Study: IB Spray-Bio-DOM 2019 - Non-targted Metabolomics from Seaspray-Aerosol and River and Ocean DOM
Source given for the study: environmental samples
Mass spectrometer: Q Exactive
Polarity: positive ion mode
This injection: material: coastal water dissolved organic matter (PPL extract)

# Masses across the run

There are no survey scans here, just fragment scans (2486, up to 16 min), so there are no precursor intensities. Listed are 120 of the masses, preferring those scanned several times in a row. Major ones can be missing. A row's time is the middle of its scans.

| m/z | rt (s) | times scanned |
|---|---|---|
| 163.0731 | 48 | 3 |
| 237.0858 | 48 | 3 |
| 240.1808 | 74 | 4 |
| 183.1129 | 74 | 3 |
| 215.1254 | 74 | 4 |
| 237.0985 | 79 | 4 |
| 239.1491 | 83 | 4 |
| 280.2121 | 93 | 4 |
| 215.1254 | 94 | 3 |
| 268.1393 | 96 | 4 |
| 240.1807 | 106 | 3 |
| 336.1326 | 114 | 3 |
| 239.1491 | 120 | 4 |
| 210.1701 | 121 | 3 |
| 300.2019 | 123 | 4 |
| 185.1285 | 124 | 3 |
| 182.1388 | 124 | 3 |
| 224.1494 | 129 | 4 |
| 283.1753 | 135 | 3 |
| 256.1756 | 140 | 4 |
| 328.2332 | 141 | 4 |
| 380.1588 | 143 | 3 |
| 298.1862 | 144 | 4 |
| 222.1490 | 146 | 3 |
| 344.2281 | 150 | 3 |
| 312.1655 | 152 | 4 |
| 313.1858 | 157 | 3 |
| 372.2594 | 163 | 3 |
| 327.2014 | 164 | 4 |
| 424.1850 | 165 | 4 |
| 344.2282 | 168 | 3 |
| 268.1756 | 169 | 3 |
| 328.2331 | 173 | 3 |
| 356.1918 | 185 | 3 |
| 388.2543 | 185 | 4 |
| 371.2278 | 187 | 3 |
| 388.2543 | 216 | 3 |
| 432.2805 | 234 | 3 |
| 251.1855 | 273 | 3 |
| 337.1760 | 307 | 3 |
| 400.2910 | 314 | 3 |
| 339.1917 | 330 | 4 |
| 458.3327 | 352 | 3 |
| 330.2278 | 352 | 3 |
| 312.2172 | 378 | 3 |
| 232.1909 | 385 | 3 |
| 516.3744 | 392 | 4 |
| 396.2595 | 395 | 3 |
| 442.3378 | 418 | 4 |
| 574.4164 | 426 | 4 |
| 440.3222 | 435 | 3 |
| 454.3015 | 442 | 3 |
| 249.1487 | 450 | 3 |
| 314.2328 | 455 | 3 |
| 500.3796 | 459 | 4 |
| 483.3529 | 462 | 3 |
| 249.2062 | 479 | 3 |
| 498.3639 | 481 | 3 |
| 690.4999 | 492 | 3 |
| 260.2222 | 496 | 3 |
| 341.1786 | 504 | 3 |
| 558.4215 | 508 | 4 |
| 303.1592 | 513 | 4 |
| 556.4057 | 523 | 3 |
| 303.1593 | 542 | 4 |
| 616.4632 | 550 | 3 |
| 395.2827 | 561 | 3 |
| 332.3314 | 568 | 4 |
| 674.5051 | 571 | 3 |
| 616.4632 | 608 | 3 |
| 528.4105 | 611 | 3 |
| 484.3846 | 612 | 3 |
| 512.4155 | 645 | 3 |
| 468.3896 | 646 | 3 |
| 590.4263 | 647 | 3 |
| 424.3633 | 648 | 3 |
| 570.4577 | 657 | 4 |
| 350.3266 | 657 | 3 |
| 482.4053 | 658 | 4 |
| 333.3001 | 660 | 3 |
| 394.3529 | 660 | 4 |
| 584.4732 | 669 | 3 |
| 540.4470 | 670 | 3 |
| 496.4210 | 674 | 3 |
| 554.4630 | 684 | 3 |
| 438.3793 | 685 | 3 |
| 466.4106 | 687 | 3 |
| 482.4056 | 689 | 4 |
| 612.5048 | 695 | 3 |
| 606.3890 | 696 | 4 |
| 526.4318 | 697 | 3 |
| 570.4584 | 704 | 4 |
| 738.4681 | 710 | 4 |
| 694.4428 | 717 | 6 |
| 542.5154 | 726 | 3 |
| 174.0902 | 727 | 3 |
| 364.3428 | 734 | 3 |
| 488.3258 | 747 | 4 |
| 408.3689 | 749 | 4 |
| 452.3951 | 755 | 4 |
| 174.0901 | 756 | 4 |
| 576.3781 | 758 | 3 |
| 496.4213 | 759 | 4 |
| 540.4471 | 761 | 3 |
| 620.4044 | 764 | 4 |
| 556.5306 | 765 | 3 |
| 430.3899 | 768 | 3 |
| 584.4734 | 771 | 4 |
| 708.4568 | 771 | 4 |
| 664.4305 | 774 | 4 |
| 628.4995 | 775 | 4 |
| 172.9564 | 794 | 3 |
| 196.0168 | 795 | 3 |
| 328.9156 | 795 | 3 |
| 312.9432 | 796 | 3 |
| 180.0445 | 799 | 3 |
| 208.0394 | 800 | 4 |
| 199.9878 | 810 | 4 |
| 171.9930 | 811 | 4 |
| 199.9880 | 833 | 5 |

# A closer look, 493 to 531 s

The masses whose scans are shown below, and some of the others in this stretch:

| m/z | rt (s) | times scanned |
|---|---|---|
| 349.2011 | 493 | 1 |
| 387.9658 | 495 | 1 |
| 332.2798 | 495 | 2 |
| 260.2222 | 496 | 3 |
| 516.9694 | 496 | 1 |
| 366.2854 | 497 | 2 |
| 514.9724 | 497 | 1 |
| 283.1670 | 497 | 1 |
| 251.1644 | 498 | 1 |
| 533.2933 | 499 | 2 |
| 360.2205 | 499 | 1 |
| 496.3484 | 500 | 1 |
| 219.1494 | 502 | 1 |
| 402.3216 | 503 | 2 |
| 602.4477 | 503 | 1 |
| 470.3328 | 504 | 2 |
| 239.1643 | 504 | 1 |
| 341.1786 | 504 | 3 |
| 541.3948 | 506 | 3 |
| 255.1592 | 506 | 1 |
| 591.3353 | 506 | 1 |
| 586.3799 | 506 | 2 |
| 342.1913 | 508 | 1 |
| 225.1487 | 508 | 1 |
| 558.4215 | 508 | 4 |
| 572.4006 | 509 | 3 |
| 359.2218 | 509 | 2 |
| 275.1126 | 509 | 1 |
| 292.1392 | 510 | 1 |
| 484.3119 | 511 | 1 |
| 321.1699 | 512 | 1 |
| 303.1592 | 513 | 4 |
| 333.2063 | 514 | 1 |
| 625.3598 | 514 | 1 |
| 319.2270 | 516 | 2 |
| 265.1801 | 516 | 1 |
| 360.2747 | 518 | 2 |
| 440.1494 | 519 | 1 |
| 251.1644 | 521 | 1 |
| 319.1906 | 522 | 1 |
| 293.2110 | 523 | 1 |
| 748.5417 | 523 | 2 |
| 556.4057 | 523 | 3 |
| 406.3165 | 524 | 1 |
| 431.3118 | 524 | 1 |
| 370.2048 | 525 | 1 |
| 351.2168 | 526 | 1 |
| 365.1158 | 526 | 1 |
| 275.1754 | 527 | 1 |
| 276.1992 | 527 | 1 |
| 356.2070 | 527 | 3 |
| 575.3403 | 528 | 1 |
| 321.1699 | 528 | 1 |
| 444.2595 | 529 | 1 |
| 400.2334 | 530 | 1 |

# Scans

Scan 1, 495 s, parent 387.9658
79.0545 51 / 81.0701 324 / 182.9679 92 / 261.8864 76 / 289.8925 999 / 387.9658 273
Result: Likely formula C13H15Br2N3O ([M+H]+, ion C13H16Br2N3O+).
Peak formulas, by exact mass:
79.0545 = C6H7+
81.0701 = C6H9+
261.8864 = C7H6Br2N+
289.8925 = C7H6Br2N3+ (C6H10O lost)
387.9658 = C13H16Br2N3O+ (precursor)

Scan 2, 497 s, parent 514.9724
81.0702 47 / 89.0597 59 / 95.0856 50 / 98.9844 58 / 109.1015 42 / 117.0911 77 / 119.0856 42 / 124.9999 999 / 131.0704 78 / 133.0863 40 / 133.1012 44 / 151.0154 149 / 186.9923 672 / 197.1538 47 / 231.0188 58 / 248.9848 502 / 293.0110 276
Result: Best ion formula, uncertain: C12H25Cl4O9P2+.
Peak formulas, by exact mass:
81.0702 = C6H9+
89.0597 = C4H9O2+
95.0856 = C7H11+
109.1015 = C8H13+
117.0911 = C6H13O2+
119.0856 = C9H11+
131.0704 = C6H11O3+
197.1538 = C12H21O2+
Structure candidates for C12H24Cl4O9P2 [M+H]+, most likely first:
O=P(OCCCl)(OCCCl)OCCOCCOP(=O)(OCCCl)OCCCl 0.39
none of these 0.61

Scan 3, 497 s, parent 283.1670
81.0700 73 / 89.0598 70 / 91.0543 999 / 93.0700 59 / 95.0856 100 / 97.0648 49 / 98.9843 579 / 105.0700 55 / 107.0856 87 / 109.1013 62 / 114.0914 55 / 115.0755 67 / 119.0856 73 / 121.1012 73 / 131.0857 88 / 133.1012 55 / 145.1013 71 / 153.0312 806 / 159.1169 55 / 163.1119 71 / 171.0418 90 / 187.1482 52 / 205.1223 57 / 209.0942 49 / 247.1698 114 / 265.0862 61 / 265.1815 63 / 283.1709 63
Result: Reads as metal adduct ion.

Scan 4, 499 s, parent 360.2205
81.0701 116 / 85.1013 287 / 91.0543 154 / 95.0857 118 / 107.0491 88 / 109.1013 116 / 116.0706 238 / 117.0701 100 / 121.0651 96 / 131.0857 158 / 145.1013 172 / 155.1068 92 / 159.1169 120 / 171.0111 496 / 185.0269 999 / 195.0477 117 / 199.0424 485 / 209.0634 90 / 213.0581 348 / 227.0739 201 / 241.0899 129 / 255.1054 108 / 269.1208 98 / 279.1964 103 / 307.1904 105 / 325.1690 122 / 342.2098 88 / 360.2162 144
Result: Best ion formula, uncertain: C18H34NO4S+.
Peak formulas, by exact mass:
81.0701 = C6H9+
85.1013 = C6H13+
91.0543 = C7H7+
95.0857 = C7H11+
107.0491 = C7H7O+
109.1013 = C8H13+
117.0701 = C9H9+
121.0651 = C8H9O+
131.0857 = C10H11+
145.1013 = C11H13+
155.1068 = C9H15O2+
159.1169 = C12H15+
171.0111 = C7H7O3S+
185.0269 = C8H9O3S+
195.0477 = C10H11O2S+
279.1964 = C17H27O3+
342.2098 = C18H32NO3S+ (H2O lost)

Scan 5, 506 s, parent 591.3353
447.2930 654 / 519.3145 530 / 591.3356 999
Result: Best ion formula, uncertain: C27H52NaO12+.
Peak formulas, by exact mass:
447.2930 = C21H44NaO8+
519.3145 = C24H48NaO10+ (C3H4O2 lost)
591.3356 = C27H52NaO12+ (precursor)

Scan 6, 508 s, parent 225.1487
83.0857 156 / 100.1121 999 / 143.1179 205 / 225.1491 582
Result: The ion is C13H21O3+. This scan alone may not settle the call.

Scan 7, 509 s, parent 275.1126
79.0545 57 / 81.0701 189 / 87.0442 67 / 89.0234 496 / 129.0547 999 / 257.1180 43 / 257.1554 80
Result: Best ion formula, uncertain: C12H19O7+.
Peak formulas, by exact mass:
79.0545 = C6H7+
81.0701 = C6H9+
87.0442 = C4H7O2+
89.0234 = C3H5O3+
129.0547 = C6H9O3+
Structure candidates for C12H18O7 [M+H]+, most likely first:
C=CCOC(=O)OCCOCCOC(=O)OCC=C 0.37
none of these 0.63

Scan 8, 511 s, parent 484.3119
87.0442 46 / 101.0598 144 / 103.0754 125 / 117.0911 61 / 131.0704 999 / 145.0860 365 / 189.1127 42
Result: Likely formula C22H42O10 ([M+NH4]+, ion C22H46NO10+).
Peak formulas, by exact mass:
87.0442 = C4H7O2+
101.0598 = C5H9O2+
103.0754 = C5H11O2+
117.0911 = C6H13O2+
131.0704 = C6H11O3+
145.0860 = C7H13O3+
189.1127 = C9H17O4+

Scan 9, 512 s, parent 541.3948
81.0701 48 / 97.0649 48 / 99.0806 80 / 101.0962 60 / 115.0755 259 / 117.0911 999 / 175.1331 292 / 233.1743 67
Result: [M+H]+ of C27H56O10; best candidate, uncertain: PPG (9), CC(O)COC(C)COC(C)COC(C)COC(C)COC(C)COC(C)COC(C)COC(C)CO.
Peak formulas, by exact mass:
81.0701 = C6H9+
97.0649 = C6H9O+
99.0806 = C6H11O+
101.0962 = C6H13O+
115.0755 = C6H11O2+
117.0911 = C6H13O2+
175.1331 = C9H19O3+
233.1743 = C12H25O4+
Structure candidates for C27H56O10 [M+H]+, most likely first:
PPG (9), CC(O)COC(C)COC(C)COC(C)COC(C)COC(C)COC(C)COC(C)COC(C)CO 0.66
none of these 0.34

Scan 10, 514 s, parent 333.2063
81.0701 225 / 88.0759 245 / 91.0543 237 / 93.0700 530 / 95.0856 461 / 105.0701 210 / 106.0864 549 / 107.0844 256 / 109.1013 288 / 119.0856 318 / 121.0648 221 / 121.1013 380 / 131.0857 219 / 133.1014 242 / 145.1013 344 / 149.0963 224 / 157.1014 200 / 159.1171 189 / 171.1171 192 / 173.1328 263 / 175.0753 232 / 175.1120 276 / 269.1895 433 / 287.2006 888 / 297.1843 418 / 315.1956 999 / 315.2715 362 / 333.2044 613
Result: Likely formula C20H28O4 ([M+H]+, ion C20H29O4+).
Peak formulas, by exact mass:
81.0701 = C6H9+
91.0543 = C7H7+
93.0700 = C7H9+
95.0856 = C7H11+
105.0701 = C8H9+
109.1013 = C8H13+
119.0856 = C9H11+
121.0648 = C8H9O+
121.1013 = C9H13+
131.0857 = C10H11+
145.1013 = C11H13+
149.0963 = C10H13O+
157.1014 = C12H13+
159.1171 = C12H15+
171.1171 = C13H15+
173.1328 = C13H17+
175.0753 = C11H11O2+
175.1120 = C12H15O+
269.1895 = C19H25O+ (CH2O2 + H2O lost)
287.2006 = C19H27O2+ (CH2O2 lost)
297.1843 = C20H25O2+ (2 H2O lost)
315.1956 = C20H27O3+ (H2O lost)
333.2044 = C20H29O4+ (precursor)

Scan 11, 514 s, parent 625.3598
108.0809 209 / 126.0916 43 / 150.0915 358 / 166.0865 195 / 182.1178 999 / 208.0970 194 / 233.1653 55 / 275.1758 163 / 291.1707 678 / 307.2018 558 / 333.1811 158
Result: Best ion formula, uncertain: C34H49N4O7+.
Peak formulas, by exact mass:
108.0809 = C7H10N+
126.0916 = C7H12NO+
150.0915 = C9H12NO+
166.0865 = C9H12NO2+
182.1178 = C10H16NO2+
208.0970 = C11H14NO3+
233.1653 = C14H21N2O+
275.1758 = C16H23N2O2+
291.1707 = C16H23N2O3+
307.2018 = C17H27N2O3+
333.1811 = C18H25N2O4+

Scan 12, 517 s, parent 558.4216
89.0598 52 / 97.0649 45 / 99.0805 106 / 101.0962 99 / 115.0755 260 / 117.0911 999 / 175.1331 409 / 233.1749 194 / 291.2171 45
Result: Appears at about the same time as scan 9, and the two masses fit one molecule, C27H56O10, as [M+H]+ there and [M+NH4]+ here. [M+NH4]+ of C27H56O10; best candidate, uncertain: PPG (9), CC(O)COC(C)COC(C)COC(C)COC(C)COC(C)COC(C)COC(C)COC(C)CO.
Peak formulas, by exact mass:
89.0598 = C4H9O2+
97.0649 = C6H9O+
99.0805 = C6H11O+
101.0962 = C6H13O+
115.0755 = C6H11O2+
117.0911 = C6H13O2+
175.1331 = C9H19O3+
233.1749 = C12H25O4+
291.2171 = C15H31O5+
Structure candidates for C27H56O10 [M+NH4]+, most likely first:
PPG (9), CC(O)COC(C)COC(C)COC(C)COC(C)COC(C)COC(C)COC(C)COC(C)CO 0.66
none of these 0.34

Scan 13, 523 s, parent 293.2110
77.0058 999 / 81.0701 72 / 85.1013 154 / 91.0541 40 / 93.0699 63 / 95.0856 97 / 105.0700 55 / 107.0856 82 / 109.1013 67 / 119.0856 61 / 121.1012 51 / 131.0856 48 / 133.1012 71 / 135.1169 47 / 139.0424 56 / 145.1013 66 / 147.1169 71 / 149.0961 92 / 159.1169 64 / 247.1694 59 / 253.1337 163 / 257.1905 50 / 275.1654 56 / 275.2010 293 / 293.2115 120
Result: The ion is C18H29O3+. Much of the strong signal is not assigned to this ion.

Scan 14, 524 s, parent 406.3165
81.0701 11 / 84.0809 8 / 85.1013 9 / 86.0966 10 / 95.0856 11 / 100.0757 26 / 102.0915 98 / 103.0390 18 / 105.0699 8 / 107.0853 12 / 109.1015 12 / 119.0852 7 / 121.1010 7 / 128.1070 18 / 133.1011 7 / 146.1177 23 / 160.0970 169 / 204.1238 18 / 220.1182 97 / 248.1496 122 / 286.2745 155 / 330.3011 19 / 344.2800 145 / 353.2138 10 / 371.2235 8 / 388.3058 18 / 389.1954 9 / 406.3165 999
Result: Best ion formula, uncertain: C21H44NO6+.
Peak formulas, by exact mass:
81.0701 = C6H9+
84.0809 = C5H10N+
85.1013 = C6H13+
86.0966 = C5H12N+
95.0856 = C7H11+
100.0757 = C5H10NO+
102.0915 = C5H12NO+
103.0390 = C4H7O3+
105.0699 = C8H9+
107.0853 = C8H11+
109.1015 = C8H13+
119.0852 = C9H11+
121.1010 = C9H13+
128.1070 = C7H14NO+
146.1177 = C7H16NO2+
160.0970 = C7H14NO3+
204.1238 = C9H18NO4+
220.1182 = C9H18NO5+
248.1496 = C11H22NO5+
286.2745 = C17H36NO2+
330.3011 = C19H40NO3+ (C2H4O3 lost)
344.2800 = C19H38NO4+ (C2H6O2 lost)
388.3058 = C21H42NO5+ (H2O lost)
406.3165 = C21H44NO6+ (precursor)

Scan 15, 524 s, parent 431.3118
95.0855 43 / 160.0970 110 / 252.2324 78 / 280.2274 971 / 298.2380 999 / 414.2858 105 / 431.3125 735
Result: Likely formula C22H42N2O6 ([M+H]+, ion C22H43N2O6+).
Peak formulas, by exact mass:
95.0855 = C7H11+
160.0970 = C7H14NO3+
252.2324 = C16H30NO+
280.2274 = C17H30NO2+
298.2380 = C17H32NO3+
414.2858 = C22H40NO6+ (NH3 lost)
431.3125 = C22H43N2O6+ (precursor)
Structure candidates for C22H42N2O6 [M+H]+, most likely first:
O=C(O)CCCCCCCCCCCCCC(=O)NCCN(CCO)CCC(=O)O (in silico) 0.09
CCCCCCCCCCC(CCC(=O)O)C(=O)NCCN(CCO)CCC(=O)O 0.07
none of these 0.84

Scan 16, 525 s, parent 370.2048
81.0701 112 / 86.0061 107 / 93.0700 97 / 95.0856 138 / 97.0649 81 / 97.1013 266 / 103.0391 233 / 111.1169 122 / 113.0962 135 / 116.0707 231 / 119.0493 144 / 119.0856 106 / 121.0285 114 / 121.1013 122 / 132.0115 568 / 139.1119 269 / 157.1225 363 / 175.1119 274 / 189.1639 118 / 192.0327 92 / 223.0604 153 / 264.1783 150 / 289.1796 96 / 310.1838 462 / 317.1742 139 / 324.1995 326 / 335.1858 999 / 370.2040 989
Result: Best ion formula, uncertain: C19H32NO4S+. Another ion of the same compound would help confirm this.
Peak formulas, by exact mass:
81.0701 = C6H9+
86.0061 = C3H4NS+
93.0700 = C7H9+
95.0856 = C7H11+
97.0649 = C6H9O+
97.1013 = C7H13+
103.0391 = C4H7O3+
111.1169 = C8H15+
113.0962 = C7H13O+
116.0707 = C5H10NO2+
119.0493 = C8H7O+
119.0856 = C9H11+
121.0285 = C7H5O2+
121.1013 = C9H13+
132.0115 = C4H6NO2S+
139.1119 = C9H15O+
157.1225 = C9H17O2+
175.1119 = C12H15O+
189.1639 = C14H21+
192.0327 = C6H10NO4S+
264.1783 = C16H26NS+
289.1796 = C18H25O3+
310.1838 = C17H28NO2S+ (C2H4O2 lost)
324.1995 = C18H30NO2S+ (CH2O2 lost)
370.2040 = C19H32NO4S+ (precursor)

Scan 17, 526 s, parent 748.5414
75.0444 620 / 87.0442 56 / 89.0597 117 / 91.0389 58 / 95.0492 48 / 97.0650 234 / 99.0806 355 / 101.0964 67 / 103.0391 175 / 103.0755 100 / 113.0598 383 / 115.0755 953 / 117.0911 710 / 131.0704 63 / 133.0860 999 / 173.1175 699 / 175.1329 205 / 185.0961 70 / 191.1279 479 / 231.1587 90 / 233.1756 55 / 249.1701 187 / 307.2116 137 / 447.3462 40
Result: Likely formula C36H74O14 ([M+NH4]+, ion C36H78NO14+).
Peak formulas, by exact mass:
75.0444 = C3H7O2+
87.0442 = C4H7O2+
89.0597 = C4H9O2+
91.0389 = C3H7O3+
95.0492 = C6H7O+
97.0650 = C6H9O+
99.0806 = C6H11O+
101.0964 = C6H13O+
103.0391 = C4H7O3+
103.0755 = C5H11O2+
113.0598 = C6H9O2+
115.0755 = C6H11O2+
117.0911 = C6H13O2+
131.0704 = C6H11O3+
173.1175 = C9H17O3+
175.1329 = C9H19O3+
185.0961 = C13H13O+
191.1279 = C9H19O4+
231.1587 = C12H23O4+
233.1756 = C12H25O4+
249.1701 = C12H25O5+
307.2116 = C15H31O6+

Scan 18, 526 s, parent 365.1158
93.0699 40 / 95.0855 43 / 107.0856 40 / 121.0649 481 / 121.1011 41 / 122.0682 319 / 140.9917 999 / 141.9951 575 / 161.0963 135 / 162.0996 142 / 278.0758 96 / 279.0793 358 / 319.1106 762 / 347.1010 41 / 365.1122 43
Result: Neutral losses: CH2O2 to 319.1106. Small ions: 121.0649 C8H9O+.

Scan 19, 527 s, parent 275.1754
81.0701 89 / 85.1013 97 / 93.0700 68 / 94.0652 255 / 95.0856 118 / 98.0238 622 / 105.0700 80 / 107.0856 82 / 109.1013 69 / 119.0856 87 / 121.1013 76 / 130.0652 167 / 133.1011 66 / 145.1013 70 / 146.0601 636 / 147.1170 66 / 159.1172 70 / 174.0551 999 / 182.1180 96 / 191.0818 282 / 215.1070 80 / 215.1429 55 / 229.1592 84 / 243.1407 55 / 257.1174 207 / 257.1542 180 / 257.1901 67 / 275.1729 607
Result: Tentative formulas, best first: C16H23N2O2+, score 0.59. Top candidate: [M+H]+ of C16H22N2O2. If C16H23N2O2+: fragment formulas: 215.1429 C15H19O+, 215.1070 C14H15O2+, 191.0818 C10H11N2O2+, 182.1180 C10H16NO2+, 174.0551 C10H8NO2+, 159.1172 C12H15+, 147.1170 C11H15+, 146.0601 C9H8NO+, 145.1013 C11H13+, 130.0652 C9H8N+, 121.1013 C9H13+, 119.0856 C9H11+, 109.1013 C8H13+, 107.0856 C8H11+, 105.0700 C8H9+, 98.0238 C4H4NO2+, 95.0856 C7H11+, 94.0652 C6H8N+, 93.0700 C7H9+, 85.1013 C6H13+, 81.0701 C6H9+.

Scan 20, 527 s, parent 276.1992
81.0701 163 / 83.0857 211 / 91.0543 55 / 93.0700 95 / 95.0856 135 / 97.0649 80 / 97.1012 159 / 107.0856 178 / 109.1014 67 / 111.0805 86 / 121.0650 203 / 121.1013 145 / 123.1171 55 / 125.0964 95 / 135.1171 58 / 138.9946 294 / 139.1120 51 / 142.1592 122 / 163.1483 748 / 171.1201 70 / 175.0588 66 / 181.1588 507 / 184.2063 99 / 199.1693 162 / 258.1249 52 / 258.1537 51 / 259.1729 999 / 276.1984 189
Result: C14H30NO2S+ fits the precursor's mass; [M+H]+ of C14H29NO2S. Structure not assigned.
Peak formulas, by exact mass:
81.0701 = C6H9+
83.0857 = C6H11+
91.0543 = C7H7+
93.0700 = C7H9+
95.0856 = C7H11+
97.0649 = C6H9O+
97.1012 = C7H13+
107.0856 = C8H11+
109.1014 = C8H13+
111.0805 = C7H11O+
121.0650 = C8H9O+
121.1013 = C9H13+
123.1171 = C9H15+
125.0964 = C8H13O+
135.1171 = C10H15+
139.1120 = C9H15O+
142.1592 = C9H20N+
163.1483 = C12H19+
171.1201 = C10H19S+
181.1588 = C12H21O+
184.2063 = C12H26N+ (C2H4O2S lost)
199.1693 = C12H23O2+ (C2H7NS lost)
259.1729 = C14H27O2S+ (NH3 lost)
276.1984 = C14H30NO2S+ (precursor)

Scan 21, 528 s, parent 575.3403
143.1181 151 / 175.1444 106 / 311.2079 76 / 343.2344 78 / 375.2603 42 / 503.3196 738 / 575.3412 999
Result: Small ions: 143.1181 C7H15N2O+. Tentative formulas, best first: C25H47N6O9+, score 0.24.

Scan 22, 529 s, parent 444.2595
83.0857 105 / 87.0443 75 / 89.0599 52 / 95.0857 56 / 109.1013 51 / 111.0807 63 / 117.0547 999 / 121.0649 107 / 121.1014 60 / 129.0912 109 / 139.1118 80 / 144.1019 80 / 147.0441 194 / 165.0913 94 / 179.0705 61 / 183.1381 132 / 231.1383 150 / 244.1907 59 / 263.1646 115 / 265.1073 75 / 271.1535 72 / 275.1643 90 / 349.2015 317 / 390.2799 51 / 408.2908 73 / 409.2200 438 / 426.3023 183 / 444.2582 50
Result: Likely formula C22H34O8 ([M+NH4]+, ion C22H38NO8+).
Peak formulas, by exact mass:
83.0857 = C6H11+
87.0443 = C4H7O2+
89.0599 = C4H9O2+
95.0857 = C7H11+
109.1013 = C8H13+
111.0807 = C7H11O+
117.0547 = C5H9O3+
121.0649 = C8H9O+
121.1014 = C9H13+
129.0912 = C7H13O2+
139.1118 = C9H15O+
147.0441 = C9H7O2+
165.0913 = C10H13O2+
179.0705 = C10H11O3+
183.1381 = C11H19O2+
231.1383 = C15H19O2+
244.1907 = C13H26NO3+
263.1646 = C16H23O3+
271.1535 = C14H23O5+
349.2015 = C20H29O5+
444.2582 = C22H38NO8+ (precursor)

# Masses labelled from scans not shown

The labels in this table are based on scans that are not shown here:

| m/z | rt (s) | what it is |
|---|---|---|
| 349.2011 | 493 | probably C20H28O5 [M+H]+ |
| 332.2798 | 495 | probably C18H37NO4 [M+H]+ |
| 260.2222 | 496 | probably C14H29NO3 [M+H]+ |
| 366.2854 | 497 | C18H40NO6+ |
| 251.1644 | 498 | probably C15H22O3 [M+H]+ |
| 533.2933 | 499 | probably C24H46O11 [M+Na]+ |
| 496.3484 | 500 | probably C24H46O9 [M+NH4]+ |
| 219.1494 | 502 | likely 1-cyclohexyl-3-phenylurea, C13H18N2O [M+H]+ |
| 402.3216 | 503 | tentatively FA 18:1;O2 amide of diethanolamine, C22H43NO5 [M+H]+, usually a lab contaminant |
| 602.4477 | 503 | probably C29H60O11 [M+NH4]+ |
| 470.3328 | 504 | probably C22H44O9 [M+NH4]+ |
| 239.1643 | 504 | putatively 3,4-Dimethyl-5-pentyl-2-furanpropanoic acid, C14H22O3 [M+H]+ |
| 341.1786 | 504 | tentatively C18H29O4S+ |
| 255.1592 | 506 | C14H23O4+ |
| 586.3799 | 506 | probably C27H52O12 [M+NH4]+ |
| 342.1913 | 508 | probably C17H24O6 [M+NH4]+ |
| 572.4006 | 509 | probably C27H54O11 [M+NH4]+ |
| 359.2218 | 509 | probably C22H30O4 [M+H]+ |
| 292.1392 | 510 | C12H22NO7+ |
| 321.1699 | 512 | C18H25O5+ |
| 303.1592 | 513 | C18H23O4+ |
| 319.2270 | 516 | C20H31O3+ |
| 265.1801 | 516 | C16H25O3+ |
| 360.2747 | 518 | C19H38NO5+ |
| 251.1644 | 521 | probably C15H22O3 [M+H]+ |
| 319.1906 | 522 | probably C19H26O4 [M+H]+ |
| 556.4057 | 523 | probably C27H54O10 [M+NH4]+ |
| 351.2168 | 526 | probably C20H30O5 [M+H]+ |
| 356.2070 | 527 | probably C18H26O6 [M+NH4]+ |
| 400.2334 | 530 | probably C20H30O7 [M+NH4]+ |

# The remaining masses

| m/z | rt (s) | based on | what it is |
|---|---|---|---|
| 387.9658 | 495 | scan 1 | probably C13H15Br2N3O [M+H]+ |
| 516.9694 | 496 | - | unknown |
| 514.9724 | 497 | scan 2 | tentatively C12H25Cl4O9P2+ |
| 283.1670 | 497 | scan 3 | probably a metal adduct ion |
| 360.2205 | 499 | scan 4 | tentatively C18H34NO4S+ |
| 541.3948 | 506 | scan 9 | tentatively PPG (9), C27H56O10 [M+H]+, usually a lab contaminant |
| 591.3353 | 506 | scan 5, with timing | probably [M+Na]+ of the molecule that gives 586.3799 (C27H52O12) |
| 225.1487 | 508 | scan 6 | probably C13H21O3+ |
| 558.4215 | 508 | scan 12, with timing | probably [M+NH4]+ of the molecule that gives 541.3948 (tentatively PPG (9)), usually a lab contaminant |
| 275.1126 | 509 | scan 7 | tentatively C12H19O7+ |
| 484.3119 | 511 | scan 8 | probably C22H42O10 [M+NH4]+ |
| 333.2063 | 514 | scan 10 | probably C20H28O4 [M+H]+ |
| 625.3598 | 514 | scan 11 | tentatively C34H49N4O7+ |
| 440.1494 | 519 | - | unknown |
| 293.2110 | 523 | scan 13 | probably C18H29O3+ (the spectrum may be mixed) |
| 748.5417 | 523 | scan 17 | probably C36H74O14 [M+NH4]+ |
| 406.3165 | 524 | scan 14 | tentatively C21H44NO6+ |
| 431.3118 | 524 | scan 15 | probably C22H42N2O6 [M+H]+ |
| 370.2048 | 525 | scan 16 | tentatively C19H32NO4S+ |
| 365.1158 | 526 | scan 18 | unknown |
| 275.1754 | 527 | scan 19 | unknown |
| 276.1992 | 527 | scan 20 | probably C14H29NO2S [M+H]+ |
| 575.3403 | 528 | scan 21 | unknown |
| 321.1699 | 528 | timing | probably [M+H-H2O]+ of the molecule that gives 356.2070 (C18H26O6) |
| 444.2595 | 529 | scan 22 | probably C22H34O8 [M+NH4]+ |

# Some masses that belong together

- At 506 s, 2 masses probably come from one molecule, tentatively PPG (9) (C27H56O10), usually a lab contaminant: 541.3948 [M+H]+ and 558.4215 [M+NH4]+.
- At 506 s, 2 masses probably come from one molecule, C27H52O12: 586.3799 [M+NH4]+ and 591.3353 [M+Na]+.
- At 527 s, 2 masses probably come from one molecule, C18H26O6: 356.2070 [M+NH4]+ and 321.1699 [M+H-H2O]+.